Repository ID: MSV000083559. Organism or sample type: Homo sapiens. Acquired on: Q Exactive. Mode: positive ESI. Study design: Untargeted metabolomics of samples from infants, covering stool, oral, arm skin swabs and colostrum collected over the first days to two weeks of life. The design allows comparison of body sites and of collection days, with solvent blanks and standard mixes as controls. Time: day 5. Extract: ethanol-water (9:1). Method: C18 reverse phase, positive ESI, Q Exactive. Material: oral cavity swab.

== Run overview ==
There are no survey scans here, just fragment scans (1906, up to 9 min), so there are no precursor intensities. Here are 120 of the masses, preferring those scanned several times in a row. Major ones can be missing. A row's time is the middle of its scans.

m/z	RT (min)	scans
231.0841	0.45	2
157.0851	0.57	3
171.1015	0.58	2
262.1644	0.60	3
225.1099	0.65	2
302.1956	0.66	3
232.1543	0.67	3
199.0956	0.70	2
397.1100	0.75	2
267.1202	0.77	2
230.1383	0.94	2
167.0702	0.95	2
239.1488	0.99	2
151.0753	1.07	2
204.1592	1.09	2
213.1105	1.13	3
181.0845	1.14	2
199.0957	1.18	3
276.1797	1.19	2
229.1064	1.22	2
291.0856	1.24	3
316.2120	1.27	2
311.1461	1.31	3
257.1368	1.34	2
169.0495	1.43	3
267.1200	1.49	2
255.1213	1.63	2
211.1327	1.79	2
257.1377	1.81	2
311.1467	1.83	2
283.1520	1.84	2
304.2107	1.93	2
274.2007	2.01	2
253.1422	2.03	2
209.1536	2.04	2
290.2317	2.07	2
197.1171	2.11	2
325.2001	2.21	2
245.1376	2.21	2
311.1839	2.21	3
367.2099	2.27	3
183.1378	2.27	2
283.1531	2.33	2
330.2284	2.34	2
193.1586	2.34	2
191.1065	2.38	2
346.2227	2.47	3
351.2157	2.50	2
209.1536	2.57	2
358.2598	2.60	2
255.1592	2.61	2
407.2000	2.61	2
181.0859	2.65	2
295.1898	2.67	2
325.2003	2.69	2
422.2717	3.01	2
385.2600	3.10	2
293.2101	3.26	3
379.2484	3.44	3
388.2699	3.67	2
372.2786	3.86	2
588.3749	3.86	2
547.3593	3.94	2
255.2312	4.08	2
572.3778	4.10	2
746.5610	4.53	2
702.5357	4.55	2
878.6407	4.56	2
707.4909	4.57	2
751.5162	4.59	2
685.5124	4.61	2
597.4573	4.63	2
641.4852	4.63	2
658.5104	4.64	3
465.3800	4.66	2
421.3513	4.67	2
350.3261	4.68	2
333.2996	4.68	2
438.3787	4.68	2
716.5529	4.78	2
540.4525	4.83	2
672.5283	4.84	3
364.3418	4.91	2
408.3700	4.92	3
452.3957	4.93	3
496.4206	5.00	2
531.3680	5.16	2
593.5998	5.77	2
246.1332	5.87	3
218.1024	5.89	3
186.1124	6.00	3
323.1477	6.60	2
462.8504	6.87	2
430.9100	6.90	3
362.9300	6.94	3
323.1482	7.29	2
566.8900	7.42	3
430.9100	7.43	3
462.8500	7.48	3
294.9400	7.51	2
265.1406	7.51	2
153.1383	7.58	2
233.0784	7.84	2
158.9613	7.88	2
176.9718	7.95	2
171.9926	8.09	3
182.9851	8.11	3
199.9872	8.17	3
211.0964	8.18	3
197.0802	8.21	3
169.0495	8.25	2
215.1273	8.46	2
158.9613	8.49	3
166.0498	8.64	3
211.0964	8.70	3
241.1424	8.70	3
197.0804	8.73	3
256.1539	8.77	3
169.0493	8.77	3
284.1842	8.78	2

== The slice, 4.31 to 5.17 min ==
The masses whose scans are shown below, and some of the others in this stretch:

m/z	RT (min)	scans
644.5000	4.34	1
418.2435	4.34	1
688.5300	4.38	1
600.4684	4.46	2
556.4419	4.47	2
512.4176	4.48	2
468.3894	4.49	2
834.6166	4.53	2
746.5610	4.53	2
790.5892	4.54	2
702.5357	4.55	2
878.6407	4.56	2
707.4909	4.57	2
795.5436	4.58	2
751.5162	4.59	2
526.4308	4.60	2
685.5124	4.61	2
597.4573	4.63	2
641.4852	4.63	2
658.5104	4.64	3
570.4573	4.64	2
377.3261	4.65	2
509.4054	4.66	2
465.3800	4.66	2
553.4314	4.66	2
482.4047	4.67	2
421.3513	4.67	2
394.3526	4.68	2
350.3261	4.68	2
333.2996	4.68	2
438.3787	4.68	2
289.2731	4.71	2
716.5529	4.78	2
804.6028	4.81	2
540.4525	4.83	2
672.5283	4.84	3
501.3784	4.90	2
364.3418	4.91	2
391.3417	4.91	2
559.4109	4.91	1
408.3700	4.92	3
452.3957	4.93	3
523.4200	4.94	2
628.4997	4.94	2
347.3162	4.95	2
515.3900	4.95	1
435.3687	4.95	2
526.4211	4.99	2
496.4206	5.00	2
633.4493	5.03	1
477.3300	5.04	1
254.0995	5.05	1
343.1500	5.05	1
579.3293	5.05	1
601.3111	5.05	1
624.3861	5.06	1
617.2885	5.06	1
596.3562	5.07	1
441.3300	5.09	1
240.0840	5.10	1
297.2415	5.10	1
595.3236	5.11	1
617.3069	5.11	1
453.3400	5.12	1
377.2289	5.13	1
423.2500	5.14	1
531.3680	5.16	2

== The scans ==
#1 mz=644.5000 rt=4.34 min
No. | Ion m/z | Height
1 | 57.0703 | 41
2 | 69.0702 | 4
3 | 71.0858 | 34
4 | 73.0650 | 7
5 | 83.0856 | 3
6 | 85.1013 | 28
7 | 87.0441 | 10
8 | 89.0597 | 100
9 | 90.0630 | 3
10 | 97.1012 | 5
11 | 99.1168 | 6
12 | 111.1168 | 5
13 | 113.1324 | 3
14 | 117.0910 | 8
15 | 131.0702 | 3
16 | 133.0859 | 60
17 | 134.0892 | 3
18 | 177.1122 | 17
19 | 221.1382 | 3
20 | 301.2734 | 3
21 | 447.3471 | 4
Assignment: Small ions: 111.1168 C8H15+, 99.1168 C7H15+, 97.1012 C7H13+, 89.0597 C4H9O2+, 87.0441 C4H7O2+, 85.1013 C6H13+, 73.0650 C4H9O+, 71.0858 C5H11+, 57.0703 C4H9+. Commonly read as 89.0597 (polyethylene glycol unit), though other structures fit.

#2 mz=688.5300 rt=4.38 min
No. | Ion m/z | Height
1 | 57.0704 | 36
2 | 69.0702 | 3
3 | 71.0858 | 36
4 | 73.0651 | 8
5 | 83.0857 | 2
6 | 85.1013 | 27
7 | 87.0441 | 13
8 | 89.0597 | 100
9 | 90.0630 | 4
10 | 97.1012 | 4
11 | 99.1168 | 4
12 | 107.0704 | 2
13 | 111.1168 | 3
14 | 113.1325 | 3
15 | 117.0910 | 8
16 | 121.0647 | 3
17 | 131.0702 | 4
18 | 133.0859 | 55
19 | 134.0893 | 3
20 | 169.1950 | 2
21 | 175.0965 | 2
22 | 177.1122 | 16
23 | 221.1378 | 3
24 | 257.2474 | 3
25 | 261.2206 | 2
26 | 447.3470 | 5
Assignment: Small ions: 89.0597 C4H9O2+, 87.0441 C4H7O2+, 85.1013 C6H13+, 73.0651 C4H9O+, 71.0858 C5H11+, 57.0704 C4H9+. Commonly read as 89.0597 (polyethylene glycol unit), though other structures fit.

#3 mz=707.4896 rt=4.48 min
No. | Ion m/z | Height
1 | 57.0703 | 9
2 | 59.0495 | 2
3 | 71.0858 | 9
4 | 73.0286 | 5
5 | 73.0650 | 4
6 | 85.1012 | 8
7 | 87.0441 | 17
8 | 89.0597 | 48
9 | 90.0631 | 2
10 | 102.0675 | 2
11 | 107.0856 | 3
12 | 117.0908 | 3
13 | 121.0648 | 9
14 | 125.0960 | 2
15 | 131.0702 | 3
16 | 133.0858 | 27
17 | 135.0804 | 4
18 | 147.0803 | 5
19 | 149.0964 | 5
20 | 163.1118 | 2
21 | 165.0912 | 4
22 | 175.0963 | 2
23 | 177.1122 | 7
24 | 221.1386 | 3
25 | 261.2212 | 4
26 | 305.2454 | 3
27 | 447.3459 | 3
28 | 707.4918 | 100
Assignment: Likely formula C35H72O12 ([M+Na]+, ion C35H72NaO12+). Confidence 0.89. Likely class: Organooxygen compounds. Another ion of the same compound would help confirm this.
Peak formulas, by exact mass: 57.0703 C4H9+; 59.0495 C3H7O+; 71.0858 C5H11+; 73.0286 C3H5O2+; 73.0650 C4H9O+; 85.1012 C6H13+; 87.0441 C4H7O2+; 89.0597 C4H9O2+; 107.0856 C8H11+; 117.0908 C6H13O2+; 121.0648 C8H9O+; 131.0702 C6H11O3+; 133.0858 C6H13O3+; 147.0803 C10H11O+; 149.0964 C10H13O+; 163.1118 C11H15O+; 165.0912 C10H13O2+; 175.0963 C8H15O4+; 177.1122 C8H17O4+; 221.1386 C10H21O5+; 261.2212 C18H29O+; 707.4918 precursor

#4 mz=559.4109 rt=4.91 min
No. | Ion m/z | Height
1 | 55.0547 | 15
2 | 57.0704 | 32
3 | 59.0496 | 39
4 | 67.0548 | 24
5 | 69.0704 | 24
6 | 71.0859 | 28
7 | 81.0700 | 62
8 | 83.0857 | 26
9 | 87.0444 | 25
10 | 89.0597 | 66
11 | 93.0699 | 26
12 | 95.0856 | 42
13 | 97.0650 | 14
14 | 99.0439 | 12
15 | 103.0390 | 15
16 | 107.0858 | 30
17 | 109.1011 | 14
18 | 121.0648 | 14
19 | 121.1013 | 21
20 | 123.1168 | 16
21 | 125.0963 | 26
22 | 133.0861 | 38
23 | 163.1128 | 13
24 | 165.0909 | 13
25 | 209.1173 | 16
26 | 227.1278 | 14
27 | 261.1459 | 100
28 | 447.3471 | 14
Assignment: Small ions: 133.0861 C6H13O3+, 123.1168 C9H15+, 109.1011 C8H13+, 107.0858 C8H11+, 103.0390 C4H7O3+, 97.0650 C6H9O+, 95.0856 C7H11+, 93.0699 C7H9+, 89.0597 C4H9O2+, 87.0444 C4H7O2+, 83.0857 C6H11+, 81.0700 C6H9+, 71.0859 C5H11+, 69.0704 C5H9+, 67.0548 C5H7+, 59.0496 C3H7O+, 57.0704 C4H9+, 55.0547 C4H7+. Commonly read as 133.0861 (polyethylene glycol unit), 89.0597 (polyethylene glycol unit), though other structures fit.

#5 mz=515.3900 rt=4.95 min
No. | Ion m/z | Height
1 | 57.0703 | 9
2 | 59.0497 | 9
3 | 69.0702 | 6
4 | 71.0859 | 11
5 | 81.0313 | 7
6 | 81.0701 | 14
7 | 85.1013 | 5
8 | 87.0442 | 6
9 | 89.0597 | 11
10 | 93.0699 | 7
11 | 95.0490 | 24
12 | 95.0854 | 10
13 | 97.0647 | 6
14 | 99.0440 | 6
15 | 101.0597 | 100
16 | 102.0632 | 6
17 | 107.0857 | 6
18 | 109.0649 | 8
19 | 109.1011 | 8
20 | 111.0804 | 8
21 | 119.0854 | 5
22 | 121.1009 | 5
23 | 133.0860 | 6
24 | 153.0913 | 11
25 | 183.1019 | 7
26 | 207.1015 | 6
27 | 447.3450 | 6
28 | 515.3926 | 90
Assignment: Tentatively CCCCCCCCCCCCCCCOCCOCCOCCOCCOCCOCCO or a related isomer (C27H56O7, [M+Na]+). Confidence 0.51. Likely class: Organooxygen compounds. Another ion of the same compound would help confirm this.
Peak formulas, by exact mass: 57.0703 C4H9+; 59.0497 C3H7O+; 69.0702 C5H9+; 71.0859 C5H11+; 81.0313 C3H6NaO+; 81.0701 C6H9+; 85.1013 C6H13+; 87.0442 C4H7O2+; 93.0699 C7H9+; 95.0490 C6H7O+; 95.0854 C7H11+; 97.0647 C6H9O+; 99.0440 C5H7O2+; 101.0597 C5H9O2+; 107.0857 C8H11+; 109.0649 C7H9O+; 109.1011 C8H13+; 111.0804 C7H11O+; 119.0854 C9H11+; 153.0913 C9H13O2+; 183.1019 C10H15O3+; 515.3926 precursor

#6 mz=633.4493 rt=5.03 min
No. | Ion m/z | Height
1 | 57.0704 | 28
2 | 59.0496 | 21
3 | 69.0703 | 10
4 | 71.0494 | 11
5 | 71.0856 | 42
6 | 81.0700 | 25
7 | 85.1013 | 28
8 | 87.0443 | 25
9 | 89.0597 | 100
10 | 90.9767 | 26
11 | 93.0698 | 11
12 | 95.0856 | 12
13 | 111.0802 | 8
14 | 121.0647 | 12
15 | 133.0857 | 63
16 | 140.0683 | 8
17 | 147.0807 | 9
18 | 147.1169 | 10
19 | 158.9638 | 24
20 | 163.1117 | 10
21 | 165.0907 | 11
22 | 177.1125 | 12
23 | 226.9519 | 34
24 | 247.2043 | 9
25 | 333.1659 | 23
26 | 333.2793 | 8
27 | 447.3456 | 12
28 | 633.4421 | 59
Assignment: Small ions: 147.1169 C11H15+, 95.0856 C7H11+, 93.0698 C7H9+, 89.0597 C4H9O2+, 87.0443 C4H7O2+, 85.1013 C6H13+, 81.0700 C6H9+, 71.0856 C5H11+, 71.0494 C4H7O+, 69.0703 C5H9+, 59.0496 C3H7O+, 57.0704 C4H9+. Commonly read as 89.0597 (polyethylene glycol unit), though other structures fit.

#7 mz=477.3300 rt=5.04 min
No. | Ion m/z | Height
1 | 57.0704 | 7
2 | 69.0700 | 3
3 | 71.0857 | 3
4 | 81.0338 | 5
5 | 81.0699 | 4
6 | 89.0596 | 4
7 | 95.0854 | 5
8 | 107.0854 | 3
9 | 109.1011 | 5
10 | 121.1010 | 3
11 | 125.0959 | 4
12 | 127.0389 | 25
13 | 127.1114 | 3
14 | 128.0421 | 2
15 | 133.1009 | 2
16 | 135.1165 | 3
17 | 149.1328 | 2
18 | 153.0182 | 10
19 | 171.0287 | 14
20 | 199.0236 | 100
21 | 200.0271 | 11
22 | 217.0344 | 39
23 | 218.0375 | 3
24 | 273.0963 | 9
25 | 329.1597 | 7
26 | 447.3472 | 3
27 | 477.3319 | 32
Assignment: Small ions: 109.1011 C8H13+, 57.0704 C4H9+.

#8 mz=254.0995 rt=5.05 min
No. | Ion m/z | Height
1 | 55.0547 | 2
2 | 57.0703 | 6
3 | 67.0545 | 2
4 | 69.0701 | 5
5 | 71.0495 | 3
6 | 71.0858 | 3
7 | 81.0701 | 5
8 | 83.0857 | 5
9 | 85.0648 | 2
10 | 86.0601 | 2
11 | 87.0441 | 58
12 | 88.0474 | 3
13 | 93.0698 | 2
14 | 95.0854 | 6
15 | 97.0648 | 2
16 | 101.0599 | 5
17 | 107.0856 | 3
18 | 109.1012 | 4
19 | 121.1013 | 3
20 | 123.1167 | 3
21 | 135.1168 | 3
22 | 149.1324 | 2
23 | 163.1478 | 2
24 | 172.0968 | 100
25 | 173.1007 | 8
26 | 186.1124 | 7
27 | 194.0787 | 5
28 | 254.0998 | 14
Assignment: [M+Na]+ of C10H17NO5; best candidate, uncertain: 2-[acetyl(2-acetyloxyethyl)amino]ethyl acetate, CC(=O)OCCN(CCOC(C)=O)C(C)=O. Confidence 0.62.
Peak formulas, by exact mass: 57.0703 C4H9+ (loss of C6H8NNaO5); 69.0701 C5H9+ (loss of C5H8NNaO5); 81.0701 C6H9+ (loss of C4H8NNaO5); 83.0857 C6H11+ (loss of C4H6NNaO5); 87.0441 C4H7O2+ (loss of C6H10NNaO3); 95.0854 C7H11+ (loss of C3H6NNaO5); 101.0599 C5H9O2+ (loss of C5H8NNaO3); 172.0968 C8H14NO3+ (loss of C2H3NaO2); 186.1124 C9H16NO3+ (loss of CHNaO2); 194.0787 C8H13NNaO3+ (loss of C2H4O2); 254.0998 precursor
Chance of each structure for C10H17NO5 [M+Na]+: 2-[acetyl(2-acetyloxyethyl)amino]ethyl acetate, CC(=O)OCCN(CCOC(C)=O)C(C)=O 0.62; something else 0.38

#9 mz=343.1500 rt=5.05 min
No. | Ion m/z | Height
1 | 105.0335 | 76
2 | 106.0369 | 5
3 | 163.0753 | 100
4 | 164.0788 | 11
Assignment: Candidate ion formulas, none certain: C15H23N2O7+, score 0.54. The first would be C15H22N2O7 as [M+H]+. If C15H23N2O7+: fragments: 163.0753 C10H11O2+, 105.0335 C7H5O+.

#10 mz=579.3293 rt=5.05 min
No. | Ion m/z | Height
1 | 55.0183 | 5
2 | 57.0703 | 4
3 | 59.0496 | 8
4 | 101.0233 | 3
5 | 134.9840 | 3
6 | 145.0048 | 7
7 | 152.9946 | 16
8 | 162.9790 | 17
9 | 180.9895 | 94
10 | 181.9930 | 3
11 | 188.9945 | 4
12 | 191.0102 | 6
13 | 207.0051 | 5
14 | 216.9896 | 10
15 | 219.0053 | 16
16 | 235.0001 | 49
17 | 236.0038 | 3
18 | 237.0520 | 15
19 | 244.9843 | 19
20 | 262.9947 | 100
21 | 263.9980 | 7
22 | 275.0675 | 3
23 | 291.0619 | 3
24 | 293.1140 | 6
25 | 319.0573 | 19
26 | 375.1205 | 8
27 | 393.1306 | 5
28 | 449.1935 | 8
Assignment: Ion formula probably C28H52O10P+. Confidence 0.67.
Peak formulas, by exact mass: 55.0183 C3H3O+; 57.0703 C4H9+; 59.0496 C3H7O+; 145.0048 C5H6O3P+; 152.9946 C3H6O5P+; 162.9790 C4H4O5P+; 180.9895 C4H6O6P+; 191.0102 C6H8O5P+; 207.0051 C6H8O6P+; 216.9896 C7H6O6P+; 219.0053 C7H8O6P+; 235.0001 C7H8O7P+; 237.0520 C8H14O6P+; 244.9843 C8H6O7P+; 262.9947 C8H8O8P+; 293.1140 C12H22O6P+; 393.1306 C16H26O9P+ (loss of C12H26O); 449.1935 C20H34O9P+ (loss of C8H18O)

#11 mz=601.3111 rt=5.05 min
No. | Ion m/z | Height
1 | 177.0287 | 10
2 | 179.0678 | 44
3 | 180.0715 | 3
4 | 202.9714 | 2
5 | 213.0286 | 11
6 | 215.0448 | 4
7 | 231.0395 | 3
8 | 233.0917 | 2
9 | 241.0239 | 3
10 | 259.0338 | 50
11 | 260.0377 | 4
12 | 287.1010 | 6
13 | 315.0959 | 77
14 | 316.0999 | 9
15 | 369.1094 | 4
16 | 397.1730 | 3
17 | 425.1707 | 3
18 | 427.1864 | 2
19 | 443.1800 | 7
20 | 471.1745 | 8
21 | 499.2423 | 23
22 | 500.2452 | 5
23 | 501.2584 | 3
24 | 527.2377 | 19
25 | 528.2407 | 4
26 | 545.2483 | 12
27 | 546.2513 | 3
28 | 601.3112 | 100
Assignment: Likely formula C28H51O10P ([M+Na]+, ion C28H51NaO10P+). Confidence 0.84.
Peak formulas, by exact mass: 177.0287 C4H11NaO4P+; 179.0678 C8H12NaO3+; 213.0286 C7H11NaO4P+; 215.0448 C7H13NaO4P+; 241.0239 C8H11NaO5P+; 259.0338 C8H13NaO6P+; 287.1010 C11H21NaO5P+; 315.0959 C12H21NaO6P+; 369.1094 C15H23NaO7P+; 425.1707 C19H31NaO7P+ (loss of C9H20O3); 443.1800 C19H33NaO8P+ (loss of C9H18O2); 471.1745 C20H33NaO9P+ (loss of C8H18O); 499.2423 C23H41NaO8P+ (loss of C5H10O2); 527.2377 C24H41NaO9P+ (loss of C4H10O); 545.2483 C24H43NaO10P+ (loss of C4H8); 601.3112 precursor

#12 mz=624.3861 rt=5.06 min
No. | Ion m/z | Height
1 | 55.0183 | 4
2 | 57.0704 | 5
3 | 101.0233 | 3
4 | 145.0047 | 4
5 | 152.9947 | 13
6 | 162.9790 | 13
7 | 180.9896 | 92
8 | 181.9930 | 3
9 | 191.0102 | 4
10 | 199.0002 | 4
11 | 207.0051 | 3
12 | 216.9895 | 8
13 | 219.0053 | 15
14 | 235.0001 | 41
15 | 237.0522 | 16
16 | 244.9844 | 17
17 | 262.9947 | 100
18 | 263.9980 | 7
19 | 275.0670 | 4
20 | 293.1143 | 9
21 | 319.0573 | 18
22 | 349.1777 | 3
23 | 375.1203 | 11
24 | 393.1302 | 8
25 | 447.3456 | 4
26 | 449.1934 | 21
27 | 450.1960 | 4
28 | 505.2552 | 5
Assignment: Ion formula probably C30H59NO10P+. Confidence 0.67.
Peak formulas, by exact mass: 55.0183 C3H3O+; 57.0704 C4H9+; 145.0047 C5H6O3P+; 152.9947 C3H6O5P+; 162.9790 C4H4O5P+; 180.9896 C4H6O6P+; 191.0102 C6H8O5P+; 216.9895 C7H6O6P+; 219.0053 C7H8O6P+; 235.0001 C7H8O7P+; 237.0522 C8H14O6P+; 244.9844 C8H6O7P+; 262.9947 C8H8O8P+; 293.1143 C12H22O6P+; 319.0573 C12H16O8P+

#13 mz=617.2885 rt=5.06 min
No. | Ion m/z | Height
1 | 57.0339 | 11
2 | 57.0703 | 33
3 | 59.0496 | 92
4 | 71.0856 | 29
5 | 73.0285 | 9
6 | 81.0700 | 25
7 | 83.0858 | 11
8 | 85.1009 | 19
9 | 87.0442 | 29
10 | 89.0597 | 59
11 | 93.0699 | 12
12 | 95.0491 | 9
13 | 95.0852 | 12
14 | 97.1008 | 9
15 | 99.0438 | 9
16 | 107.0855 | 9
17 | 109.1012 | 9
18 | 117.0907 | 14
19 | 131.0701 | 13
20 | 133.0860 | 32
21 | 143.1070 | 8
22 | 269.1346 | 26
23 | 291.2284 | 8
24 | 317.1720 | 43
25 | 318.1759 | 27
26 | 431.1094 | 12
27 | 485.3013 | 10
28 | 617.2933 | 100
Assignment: Small ions: 143.1070 C8H15O2+, 133.0860 C6H13O3+, 109.1012 C8H13+, 107.0855 C8H11+, 97.1008 C7H13+, 95.0852 C7H11+, 93.0699 C7H9+, 89.0597 C4H9O2+, 87.0442 C4H7O2+, 85.1009 C6H13+, 83.0858 C6H11+, 81.0700 C6H9+, 73.0285 C3H5O2+, 71.0856 C5H11+, 59.0496 C3H7O+, 57.0703 C4H9+, 57.0339 C3H5O+. Commonly read as 133.0860 (polyethylene glycol unit), 89.0597 (polyethylene glycol unit), though other structures fit.

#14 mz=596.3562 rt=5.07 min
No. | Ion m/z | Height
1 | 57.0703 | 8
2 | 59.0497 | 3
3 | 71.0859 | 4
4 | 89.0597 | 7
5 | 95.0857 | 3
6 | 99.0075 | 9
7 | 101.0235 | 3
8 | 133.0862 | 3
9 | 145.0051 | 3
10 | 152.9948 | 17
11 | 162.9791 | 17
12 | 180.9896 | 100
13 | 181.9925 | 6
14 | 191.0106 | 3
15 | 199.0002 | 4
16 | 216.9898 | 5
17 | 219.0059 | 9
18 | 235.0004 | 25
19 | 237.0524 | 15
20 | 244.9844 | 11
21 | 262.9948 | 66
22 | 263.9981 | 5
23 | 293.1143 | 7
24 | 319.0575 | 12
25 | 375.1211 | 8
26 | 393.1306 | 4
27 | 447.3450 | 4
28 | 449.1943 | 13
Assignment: Elutes with scan 11, and the two masses fit one molecule, C28H51O10P, as [M+Na]+ there and [M+NH4]+ here. The ion is then C28H55NO10P+.
Peak formulas, by exact mass: 57.0703 C4H9+; 89.0597 C4H9O2+; 99.0075 C4H3O3+; 152.9948 C3H6O5P+; 162.9791 C4H4O5P+; 180.9896 C4H6O6P+; 216.9898 C7H6O6P+; 219.0059 C7H8O6P+; 235.0004 C7H8O7P+; 237.0524 C8H14O6P+; 244.9844 C8H6O7P+; 262.9948 C8H8O8P+; 293.1143 C12H22O6P+; 319.0575 C12H16O8P+
Chance of each structure for C28H51O10P [M+NH4]+: CCCCOC(=O)CC(C(=O)OCCCC)P(=O)(OCCCC)C(CC(=O)OCCCC)C(=O)OCCCC (in silico) 0.16; something else 0.84

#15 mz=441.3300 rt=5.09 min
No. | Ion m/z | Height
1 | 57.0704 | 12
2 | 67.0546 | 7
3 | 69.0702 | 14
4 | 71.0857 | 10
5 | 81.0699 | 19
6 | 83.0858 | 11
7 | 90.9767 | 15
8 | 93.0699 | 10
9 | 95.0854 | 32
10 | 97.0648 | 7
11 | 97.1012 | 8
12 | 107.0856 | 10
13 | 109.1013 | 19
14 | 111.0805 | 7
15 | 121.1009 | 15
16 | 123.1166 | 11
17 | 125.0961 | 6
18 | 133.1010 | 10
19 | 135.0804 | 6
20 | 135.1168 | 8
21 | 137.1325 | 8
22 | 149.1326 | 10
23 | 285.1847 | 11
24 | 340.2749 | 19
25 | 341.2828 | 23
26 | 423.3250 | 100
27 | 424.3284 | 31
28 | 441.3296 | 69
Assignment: Small ions: 149.1326 C11H17+, 137.1325 C10H17+, 135.1168 C10H15+, 133.1010 C10H13+, 123.1166 C9H15+, 109.1013 C8H13+, 107.0856 C8H11+, 97.1012 C7H13+, 95.0854 C7H11+, 93.0699 C7H9+, 83.0858 C6H11+, 81.0699 C6H9+, 71.0857 C5H11+, 69.0702 C5H9+, 67.0546 C5H7+, 57.0704 C4H9+.

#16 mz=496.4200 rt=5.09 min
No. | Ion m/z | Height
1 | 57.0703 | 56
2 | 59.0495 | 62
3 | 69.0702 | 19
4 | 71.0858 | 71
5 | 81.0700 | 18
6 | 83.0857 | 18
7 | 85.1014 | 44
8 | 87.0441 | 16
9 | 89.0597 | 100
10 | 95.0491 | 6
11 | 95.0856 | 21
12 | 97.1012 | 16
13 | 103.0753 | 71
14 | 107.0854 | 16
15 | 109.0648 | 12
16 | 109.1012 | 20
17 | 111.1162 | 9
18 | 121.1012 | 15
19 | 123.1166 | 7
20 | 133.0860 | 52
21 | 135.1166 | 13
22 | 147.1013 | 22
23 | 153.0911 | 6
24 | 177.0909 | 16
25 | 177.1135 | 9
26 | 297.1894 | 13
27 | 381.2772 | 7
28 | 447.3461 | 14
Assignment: Ion formula probably C26H58NO7+. Confidence 0.52.
Peak formulas, by exact mass: 57.0703 C4H9+; 59.0495 C3H7O+; 69.0702 C5H9+; 71.0858 C5H11+; 81.0700 C6H9+; 83.0857 C6H11+; 85.1014 C6H13+; 87.0441 C4H7O2+; 95.0491 C6H7O+; 95.0856 C7H11+; 97.1012 C7H13+; 103.0753 C5H11O2+; 107.0854 C8H11+; 109.0648 C7H9O+; 109.1012 C8H13+; 111.1162 C8H15+; 123.1166 C9H15+; 135.1166 C10H15+; 147.1013 C7H15O3+; 153.0911 C9H13O2+; 177.0909 C11H13O2+; 297.1894 C13H29O7+ (loss of C13H29N)
Chance of each structure for C26H54O7 [M+NH4]+: CCCCCCCCCCCCCOCCOCCOCCOCCOCCOCCOC 0.22; 3,6,9,12,15,18-Hexaoxadotriacontan-1-ol, CCCCCCCCCCCCCCOCCOCCOCCOCCOCCOCCO 0.04; something else 0.74

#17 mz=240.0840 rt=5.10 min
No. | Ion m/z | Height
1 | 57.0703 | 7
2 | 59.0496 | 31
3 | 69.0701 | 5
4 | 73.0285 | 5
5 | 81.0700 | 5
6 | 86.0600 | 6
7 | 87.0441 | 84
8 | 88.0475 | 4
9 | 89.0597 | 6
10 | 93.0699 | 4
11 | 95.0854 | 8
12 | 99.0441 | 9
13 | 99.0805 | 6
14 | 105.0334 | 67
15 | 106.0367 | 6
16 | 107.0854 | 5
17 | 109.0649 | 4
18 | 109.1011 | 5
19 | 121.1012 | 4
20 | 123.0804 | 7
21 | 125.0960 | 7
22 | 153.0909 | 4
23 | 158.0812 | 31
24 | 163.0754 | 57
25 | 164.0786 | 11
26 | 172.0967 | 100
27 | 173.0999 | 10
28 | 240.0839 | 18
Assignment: Small ions: 89.0597 C4H9O2+, 87.0441 C4H7O2+, 86.0600 C4H8NO+, 81.0700 C6H9+, 73.0285 C3H5O2+, 69.0701 C5H9+, 59.0496 C3H7O+, 57.0703 C4H9+.

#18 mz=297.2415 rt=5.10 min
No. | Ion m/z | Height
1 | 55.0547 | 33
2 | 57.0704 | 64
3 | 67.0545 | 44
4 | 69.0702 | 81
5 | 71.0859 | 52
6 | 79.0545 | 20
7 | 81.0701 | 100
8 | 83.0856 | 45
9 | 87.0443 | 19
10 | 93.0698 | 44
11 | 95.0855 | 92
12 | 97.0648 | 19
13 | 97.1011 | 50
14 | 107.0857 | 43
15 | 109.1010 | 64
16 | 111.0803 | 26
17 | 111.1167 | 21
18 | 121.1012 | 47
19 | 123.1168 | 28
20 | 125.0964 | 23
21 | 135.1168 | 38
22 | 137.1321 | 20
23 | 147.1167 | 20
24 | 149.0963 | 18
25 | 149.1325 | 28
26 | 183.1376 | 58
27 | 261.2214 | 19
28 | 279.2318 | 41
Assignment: A weak lead: FA 18:2;O, C18H32O3, [M+H]+. A better scan would help confirm this. Confidence 0.56.
Peak formulas, by exact mass: 55.0547 C4H7+; 57.0704 C4H9+; 67.0545 C5H7+; 69.0702 C5H9+; 71.0859 C5H11+; 79.0545 C6H7+; 81.0701 C6H9+; 83.0856 C6H11+; 87.0443 C4H7O2+; 93.0698 C7H9+; 95.0855 C7H11+; 97.0648 C6H9O+; 97.1011 C7H13+; 107.0857 C8H11+ (loss of C10H22O3); 109.1010 C8H13+ (loss of C10H20O3); 111.0803 C7H11O+ (loss of C11H22O2); 111.1167 C8H15+ (loss of C10H18O3); 123.1168 C9H15+ (loss of C9H18O3); 135.1168 C10H15+ (loss of C8H18O3); 137.1321 C10H17+ (loss of C8H16O3); 147.1167 C11H15+; 149.0963 C10H13O+; 149.1325 C11H17+ (loss of C7H16O3); 183.1376 C11H19O2+ (loss of C7H14O); 261.2214 C18H29O+ (loss of 2 H2O); 279.2318 C18H31O2+ (loss of H2O)

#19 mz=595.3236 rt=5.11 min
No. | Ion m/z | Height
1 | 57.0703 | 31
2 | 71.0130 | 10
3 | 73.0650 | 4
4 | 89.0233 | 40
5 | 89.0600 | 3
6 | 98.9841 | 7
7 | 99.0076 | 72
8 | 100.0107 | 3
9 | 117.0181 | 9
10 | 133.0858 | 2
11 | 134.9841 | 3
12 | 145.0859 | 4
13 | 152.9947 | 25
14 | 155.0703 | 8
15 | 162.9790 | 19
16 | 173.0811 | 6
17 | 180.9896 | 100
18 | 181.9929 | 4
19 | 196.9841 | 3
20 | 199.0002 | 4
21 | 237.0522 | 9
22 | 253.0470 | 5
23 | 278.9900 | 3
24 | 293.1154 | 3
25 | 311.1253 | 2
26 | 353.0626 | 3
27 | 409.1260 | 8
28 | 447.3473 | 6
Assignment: Ion formula probably C28H52O11P+. Confidence 0.65.
Peak formulas, by exact mass: 57.0703 C4H9+; 71.0130 C3H3O2+; 73.0650 C4H9O+; 89.0233 C3H5O3+; 98.9841 H4O4P+; 99.0076 C4H3O3+; 117.0181 C4H5O4+; 152.9947 C3H6O5P+; 155.0703 C8H11O3+; 162.9790 C4H4O5P+; 173.0811 C8H13O4+; 180.9896 C4H6O6P+; 199.0002 C4H8O7P+; 237.0522 C8H14O6P+; 253.0470 C8H14O7P+; 409.1260 C16H26O10P+ (loss of C12H26O)

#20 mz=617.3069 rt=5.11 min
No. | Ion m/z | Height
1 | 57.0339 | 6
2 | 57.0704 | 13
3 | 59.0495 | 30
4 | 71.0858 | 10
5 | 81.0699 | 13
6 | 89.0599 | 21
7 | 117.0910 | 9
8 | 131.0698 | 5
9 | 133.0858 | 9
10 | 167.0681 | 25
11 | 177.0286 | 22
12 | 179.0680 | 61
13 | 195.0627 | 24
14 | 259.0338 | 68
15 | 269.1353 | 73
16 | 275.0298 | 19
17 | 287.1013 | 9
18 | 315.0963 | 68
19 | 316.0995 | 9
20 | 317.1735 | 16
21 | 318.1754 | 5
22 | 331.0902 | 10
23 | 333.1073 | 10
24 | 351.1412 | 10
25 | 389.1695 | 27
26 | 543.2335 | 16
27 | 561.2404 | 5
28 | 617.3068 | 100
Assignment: Small ions: 89.0599 C4H9O2+, 81.0699 C6H9+, 71.0858 C5H11+, 59.0495 C3H7O+, 57.0704 C4H9+, 57.0339 C3H5O+. Commonly read as 89.0599 (polyethylene glycol unit), though other structures fit.

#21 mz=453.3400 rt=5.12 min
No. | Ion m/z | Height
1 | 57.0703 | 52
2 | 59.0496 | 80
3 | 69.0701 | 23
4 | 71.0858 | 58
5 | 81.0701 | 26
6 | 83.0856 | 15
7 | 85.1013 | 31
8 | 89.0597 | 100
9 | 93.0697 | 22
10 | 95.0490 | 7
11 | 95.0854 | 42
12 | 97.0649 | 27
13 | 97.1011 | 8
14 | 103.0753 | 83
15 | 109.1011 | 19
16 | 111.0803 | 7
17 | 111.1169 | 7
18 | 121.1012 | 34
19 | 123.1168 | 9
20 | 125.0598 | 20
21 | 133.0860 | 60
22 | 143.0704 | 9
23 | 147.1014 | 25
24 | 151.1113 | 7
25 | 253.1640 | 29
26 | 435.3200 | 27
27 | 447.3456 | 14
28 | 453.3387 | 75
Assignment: Small ions: 143.0704 C7H11O3+, 123.1168 C9H15+, 111.1169 C8H15+, 109.1011 C8H13+, 97.1011 C7H13+, 95.0854 C7H11+, 93.0697 C7H9+, 89.0597 C4H9O2+, 85.1013 C6H13+, 83.0856 C6H11+, 81.0701 C6H9+, 71.0858 C5H11+, 69.0701 C5H9+, 59.0496 C3H7O+, 57.0703 C4H9+. Commonly read as 89.0597 (polyethylene glycol unit), though other structures fit. Candidate ion formulas, none certain: C23H49O8+, score 0.23.

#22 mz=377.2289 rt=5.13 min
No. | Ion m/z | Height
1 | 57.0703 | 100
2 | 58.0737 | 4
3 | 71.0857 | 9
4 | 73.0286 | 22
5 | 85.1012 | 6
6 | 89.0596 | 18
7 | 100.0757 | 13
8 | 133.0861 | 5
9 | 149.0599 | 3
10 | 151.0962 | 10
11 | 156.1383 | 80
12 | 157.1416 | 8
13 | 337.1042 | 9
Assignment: Small ions: 89.0596 C4H9O2+, 85.1012 C6H13+, 73.0286 C3H5O2+, 71.0857 C5H11+, 57.0703 C4H9+. Commonly read as 89.0596 (polyethylene glycol unit), though other structures fit. Candidate ion formulas, none certain: C17H33N2O7+, score 0.11.

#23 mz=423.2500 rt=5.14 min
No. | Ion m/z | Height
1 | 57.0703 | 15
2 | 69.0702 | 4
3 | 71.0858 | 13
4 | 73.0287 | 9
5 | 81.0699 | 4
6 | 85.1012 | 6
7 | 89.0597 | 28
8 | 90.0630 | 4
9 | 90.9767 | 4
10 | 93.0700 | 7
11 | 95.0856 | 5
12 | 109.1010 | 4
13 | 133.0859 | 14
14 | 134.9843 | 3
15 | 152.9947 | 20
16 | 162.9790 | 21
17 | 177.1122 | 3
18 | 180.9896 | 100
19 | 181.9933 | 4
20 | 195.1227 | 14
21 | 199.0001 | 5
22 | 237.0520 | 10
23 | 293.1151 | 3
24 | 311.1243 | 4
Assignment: Ion formula probably C20H40O7P+. Confidence 0.60.
Peak formulas, by exact mass: 57.0703 C4H9+; 71.0858 C5H11+; 73.0287 C3H5O2+; 85.1012 C6H13+; 89.0597 C4H9O2+; 93.0700 C7H9+; 95.0856 C7H11+; 109.1010 C8H13+; 133.0859 C6H13O3+; 152.9947 C3H6O5P+; 162.9790 C4H4O5P+; 180.9896 C4H6O6P+; 199.0001 C4H8O7P+; 237.0520 C8H14O6P+ (loss of C12H26O); 311.1243 C12H24O7P+ (loss of C8H16)
Chance of each structure for C20H39O7P [M+H]+: (1,4-dioctoxy-1,4-dioxobutan-2-yl)phosphonic acid, CCCCCCCCOC(=O)CC(C(=O)OCCCCCCCC)P(=O)(O)O 0.13; dibutyl 2-dibutoxyphosphorylbutanedioate, CCCCOC(=O)CC(C(=O)OCCCC)P(=O)(OCCCC)OCCCC 0.09; something else 0.78

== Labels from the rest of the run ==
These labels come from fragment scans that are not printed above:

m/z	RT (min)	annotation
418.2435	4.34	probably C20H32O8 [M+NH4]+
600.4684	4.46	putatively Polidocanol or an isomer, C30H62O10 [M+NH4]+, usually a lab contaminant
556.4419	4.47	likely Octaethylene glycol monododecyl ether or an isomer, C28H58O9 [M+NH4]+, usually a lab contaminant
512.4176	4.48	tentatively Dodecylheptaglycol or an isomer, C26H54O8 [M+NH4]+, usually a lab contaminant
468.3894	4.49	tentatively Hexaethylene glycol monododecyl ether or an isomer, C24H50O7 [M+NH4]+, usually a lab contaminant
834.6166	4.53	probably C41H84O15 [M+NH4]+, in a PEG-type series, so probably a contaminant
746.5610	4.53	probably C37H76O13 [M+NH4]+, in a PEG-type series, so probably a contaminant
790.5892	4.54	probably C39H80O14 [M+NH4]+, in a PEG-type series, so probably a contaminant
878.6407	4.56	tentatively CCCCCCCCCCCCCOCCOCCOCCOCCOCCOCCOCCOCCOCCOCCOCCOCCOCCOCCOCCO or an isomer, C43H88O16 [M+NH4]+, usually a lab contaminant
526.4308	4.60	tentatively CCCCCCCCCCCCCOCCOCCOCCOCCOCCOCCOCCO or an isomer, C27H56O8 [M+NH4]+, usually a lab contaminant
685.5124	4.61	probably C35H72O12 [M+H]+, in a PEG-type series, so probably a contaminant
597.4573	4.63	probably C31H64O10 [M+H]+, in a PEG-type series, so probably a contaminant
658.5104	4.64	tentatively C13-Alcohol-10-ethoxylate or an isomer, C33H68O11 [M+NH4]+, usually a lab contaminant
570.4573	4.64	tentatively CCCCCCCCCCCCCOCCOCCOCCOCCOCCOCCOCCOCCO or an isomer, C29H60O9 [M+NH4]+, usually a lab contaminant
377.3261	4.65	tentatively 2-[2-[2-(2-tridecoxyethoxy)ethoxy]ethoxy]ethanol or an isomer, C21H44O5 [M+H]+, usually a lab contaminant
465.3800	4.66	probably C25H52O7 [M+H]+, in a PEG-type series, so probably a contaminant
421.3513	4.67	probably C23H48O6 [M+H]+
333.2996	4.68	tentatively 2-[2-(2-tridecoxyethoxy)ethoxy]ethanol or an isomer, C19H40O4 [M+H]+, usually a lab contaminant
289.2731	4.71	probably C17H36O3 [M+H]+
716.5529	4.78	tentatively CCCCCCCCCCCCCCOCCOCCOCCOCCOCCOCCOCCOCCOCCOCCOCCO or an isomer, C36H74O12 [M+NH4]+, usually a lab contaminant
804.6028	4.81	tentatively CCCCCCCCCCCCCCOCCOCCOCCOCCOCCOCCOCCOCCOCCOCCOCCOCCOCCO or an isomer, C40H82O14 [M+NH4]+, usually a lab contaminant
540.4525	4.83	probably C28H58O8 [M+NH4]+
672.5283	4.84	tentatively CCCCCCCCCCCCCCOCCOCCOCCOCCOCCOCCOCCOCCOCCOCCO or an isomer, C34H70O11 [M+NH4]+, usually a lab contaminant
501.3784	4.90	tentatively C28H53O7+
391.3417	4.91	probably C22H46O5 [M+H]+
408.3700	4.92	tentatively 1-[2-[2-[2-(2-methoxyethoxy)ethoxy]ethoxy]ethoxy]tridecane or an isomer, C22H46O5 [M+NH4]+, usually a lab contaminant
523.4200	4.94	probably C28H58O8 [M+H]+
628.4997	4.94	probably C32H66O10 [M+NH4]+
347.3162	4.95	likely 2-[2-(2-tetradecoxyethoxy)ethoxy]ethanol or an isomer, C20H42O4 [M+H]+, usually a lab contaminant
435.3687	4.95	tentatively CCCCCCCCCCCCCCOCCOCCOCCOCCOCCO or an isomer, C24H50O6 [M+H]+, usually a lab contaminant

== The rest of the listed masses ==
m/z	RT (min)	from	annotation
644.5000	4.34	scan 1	unknown
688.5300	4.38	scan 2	unknown
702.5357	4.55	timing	probably [M+NH4]+ of the molecule that gives 707.4909 (C35H72O12)
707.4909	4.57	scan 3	probably C35H72O12 [M+Na]+
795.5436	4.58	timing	probably [M+Na]+ of the molecule that gives 790.5892 (C39H80O14), in a PEG-type series, so probably a contaminant
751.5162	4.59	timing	probably [M+Na]+ of the molecule that gives 746.5610 (C37H76O13), in a PEG-type series, so probably a contaminant
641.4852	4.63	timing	probably [M+H]+ of the molecule that gives 658.5104 (tentatively C13-Alcohol-10-ethoxylate or an isomer), usually a lab contaminant
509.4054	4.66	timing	probably [M+H]+ of the molecule that gives 526.4308 (tentatively CCCCCCCCCCCCCOCCOCCOCCOCCOCCOCCOCCO or an isomer), usually a lab contaminant
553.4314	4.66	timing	probably [M+H]+ of the molecule that gives 570.4573 (tentatively CCCCCCCCCCCCCOCCOCCOCCOCCOCCOCCOCCOCCO or an isomer), usually a lab contaminant
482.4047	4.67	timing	probably [M+NH4]+ of the molecule that gives 465.3800 (C25H52O7), in a PEG-type series, so probably a contaminant
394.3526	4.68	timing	probably [M+NH4]+ of the molecule that gives 377.3261 (C21H44O5), usually a lab contaminant
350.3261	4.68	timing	probably [M+NH4]+ of the molecule that gives 333.2996 (tentatively 2-[2-(2-tridecoxyethoxy)ethoxy]ethanol or an isomer), usually a lab contaminant
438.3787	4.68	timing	probably [M+NH4]+ of the molecule that gives 421.3513 (C23H48O6)
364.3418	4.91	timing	probably [M+NH4]+ of the molecule that gives 347.3162 (likely 2-[2-(2-tetradecoxyethoxy)ethoxy]ethanol or an isomer), usually a lab contaminant
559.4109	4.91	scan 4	unknown
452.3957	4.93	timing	probably [M+NH4]+ of the molecule that gives 435.3687 (tentatively CCCCCCCCCCCCCCOCCOCCOCCOCCOCCO or an isomer), usually a lab contaminant
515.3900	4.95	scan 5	tentatively CCCCCCCCCCCCCCCOCCOCCOCCOCCOCCOCCO or an isomer, C27H56O7 [M+Na]+, usually a lab contaminant
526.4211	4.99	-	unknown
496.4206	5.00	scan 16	tentatively C26H58NO7+
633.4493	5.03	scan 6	unknown
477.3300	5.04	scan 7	unknown
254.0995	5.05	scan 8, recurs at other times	tentatively 2-[acetyl(2-acetyloxyethyl)amino]ethyl acetate, C10H17NO5 [M+Na]+, usually a lab contaminant (perhaps background, or a peak's tail)
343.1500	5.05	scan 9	unknown
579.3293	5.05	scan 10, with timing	probably [M+H]+ of the molecule that gives 596.3562 (C28H51O10P)
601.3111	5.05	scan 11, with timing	probably [M+Na]+ of the molecule that gives 596.3562 (C28H51O10P)
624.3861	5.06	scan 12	tentatively C30H59NO10P+
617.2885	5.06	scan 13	unknown
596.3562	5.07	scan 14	probably C28H51O10P [M+NH4]+
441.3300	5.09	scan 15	unknown
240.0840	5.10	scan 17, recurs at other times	unknown (perhaps background, or a peak's tail)
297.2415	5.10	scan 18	tentatively FA 18:2;O, C18H32O3 [M+H]+
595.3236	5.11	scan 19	tentatively C28H52O11P+
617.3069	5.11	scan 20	unknown
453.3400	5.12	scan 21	unknown
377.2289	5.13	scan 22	unknown
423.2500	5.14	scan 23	tentatively C20H40O7P+
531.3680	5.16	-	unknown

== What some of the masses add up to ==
- At 4.53 min, 2 masses probably come from one molecule, C37H76O13, in a PEG-type series, so probably a contaminant: 746.5610 [M+NH4]+ and 751.5162 [M+Na]+.
- At 4.54 min, 2 masses probably come from one molecule, C39H80O14, in a PEG-type series, so probably a contaminant: 790.5892 [M+NH4]+ and 795.5436 [M+Na]+.
- At 4.57 min, 2 masses probably come from one molecule, C35H72O12: 707.4909 [M+Na]+ and 702.5357 [M+NH4]+.
- At 4.60 min, 2 masses probably come from one molecule, tentatively CCCCCCCCCCCCCOCCOCCOCCOCCOCCOCCOCCO or an isomer (C27H56O8), usually a lab contaminant: 526.4308 [M+NH4]+ and 509.4054 [M+H]+.
- At 4.64 min, 2 masses probably come from one molecule, tentatively C13-Alcohol-10-ethoxylate or an isomer (C33H68O11), usually a lab contaminant: 658.5104 [M+NH4]+ and 641.4852 [M+H]+.
- At 4.64 min, 2 masses probably come from one molecule, tentatively CCCCCCCCCCCCCOCCOCCOCCOCCOCCOCCOCCOCCO or an isomer (C29H60O9), usually a lab contaminant: 570.4573 [M+NH4]+ and 553.4314 [M+H]+.
- At 4.65 min, 2 masses probably come from one molecule, tentatively 2-[2-[2-(2-tridecoxyethoxy)ethoxy]ethoxy]ethanol or an isomer (C21H44O5), usually a lab contaminant: 377.3261 [M+H]+ and 394.3526 [M+NH4]+.
- At 4.66 min, 2 masses probably come from one molecule, C25H52O7, in a PEG-type series, so probably a contaminant: 465.3800 [M+H]+ and 482.4047 [M+NH4]+.
- At 4.67 min, 2 masses probably come from one molecule, C23H48O6: 421.3513 [M+H]+ and 438.3787 [M+NH4]+.
- At 4.68 min, 2 masses probably come from one molecule, tentatively 2-[2-(2-tridecoxyethoxy)ethoxy]ethanol or an isomer (C19H40O4), usually a lab contaminant: 333.2996 [M+H]+ and 350.3261 [M+NH4]+.
- At 4.95 min, 2 masses probably come from one molecule, likely 2-[2-(2-tetradecoxyethoxy)ethoxy]ethanol or an isomer (C20H42O4), usually a lab contaminant: 347.3162 [M+H]+ and 364.3418 [M+NH4]+.
- At 4.95 min, 2 masses probably come from one molecule, tentatively CCCCCCCCCCCCCCOCCOCCOCCOCCOCCO or an isomer (C24H50O6), usually a lab contaminant: 435.3687 [M+H]+ and 452.3957 [M+NH4]+.
- At 5.07 min, 3 masses probably come from one molecule, C28H51O10P: 596.3562 [M+NH4]+, 579.3293 [M+H]+ and 601.3111 [M+Na]+.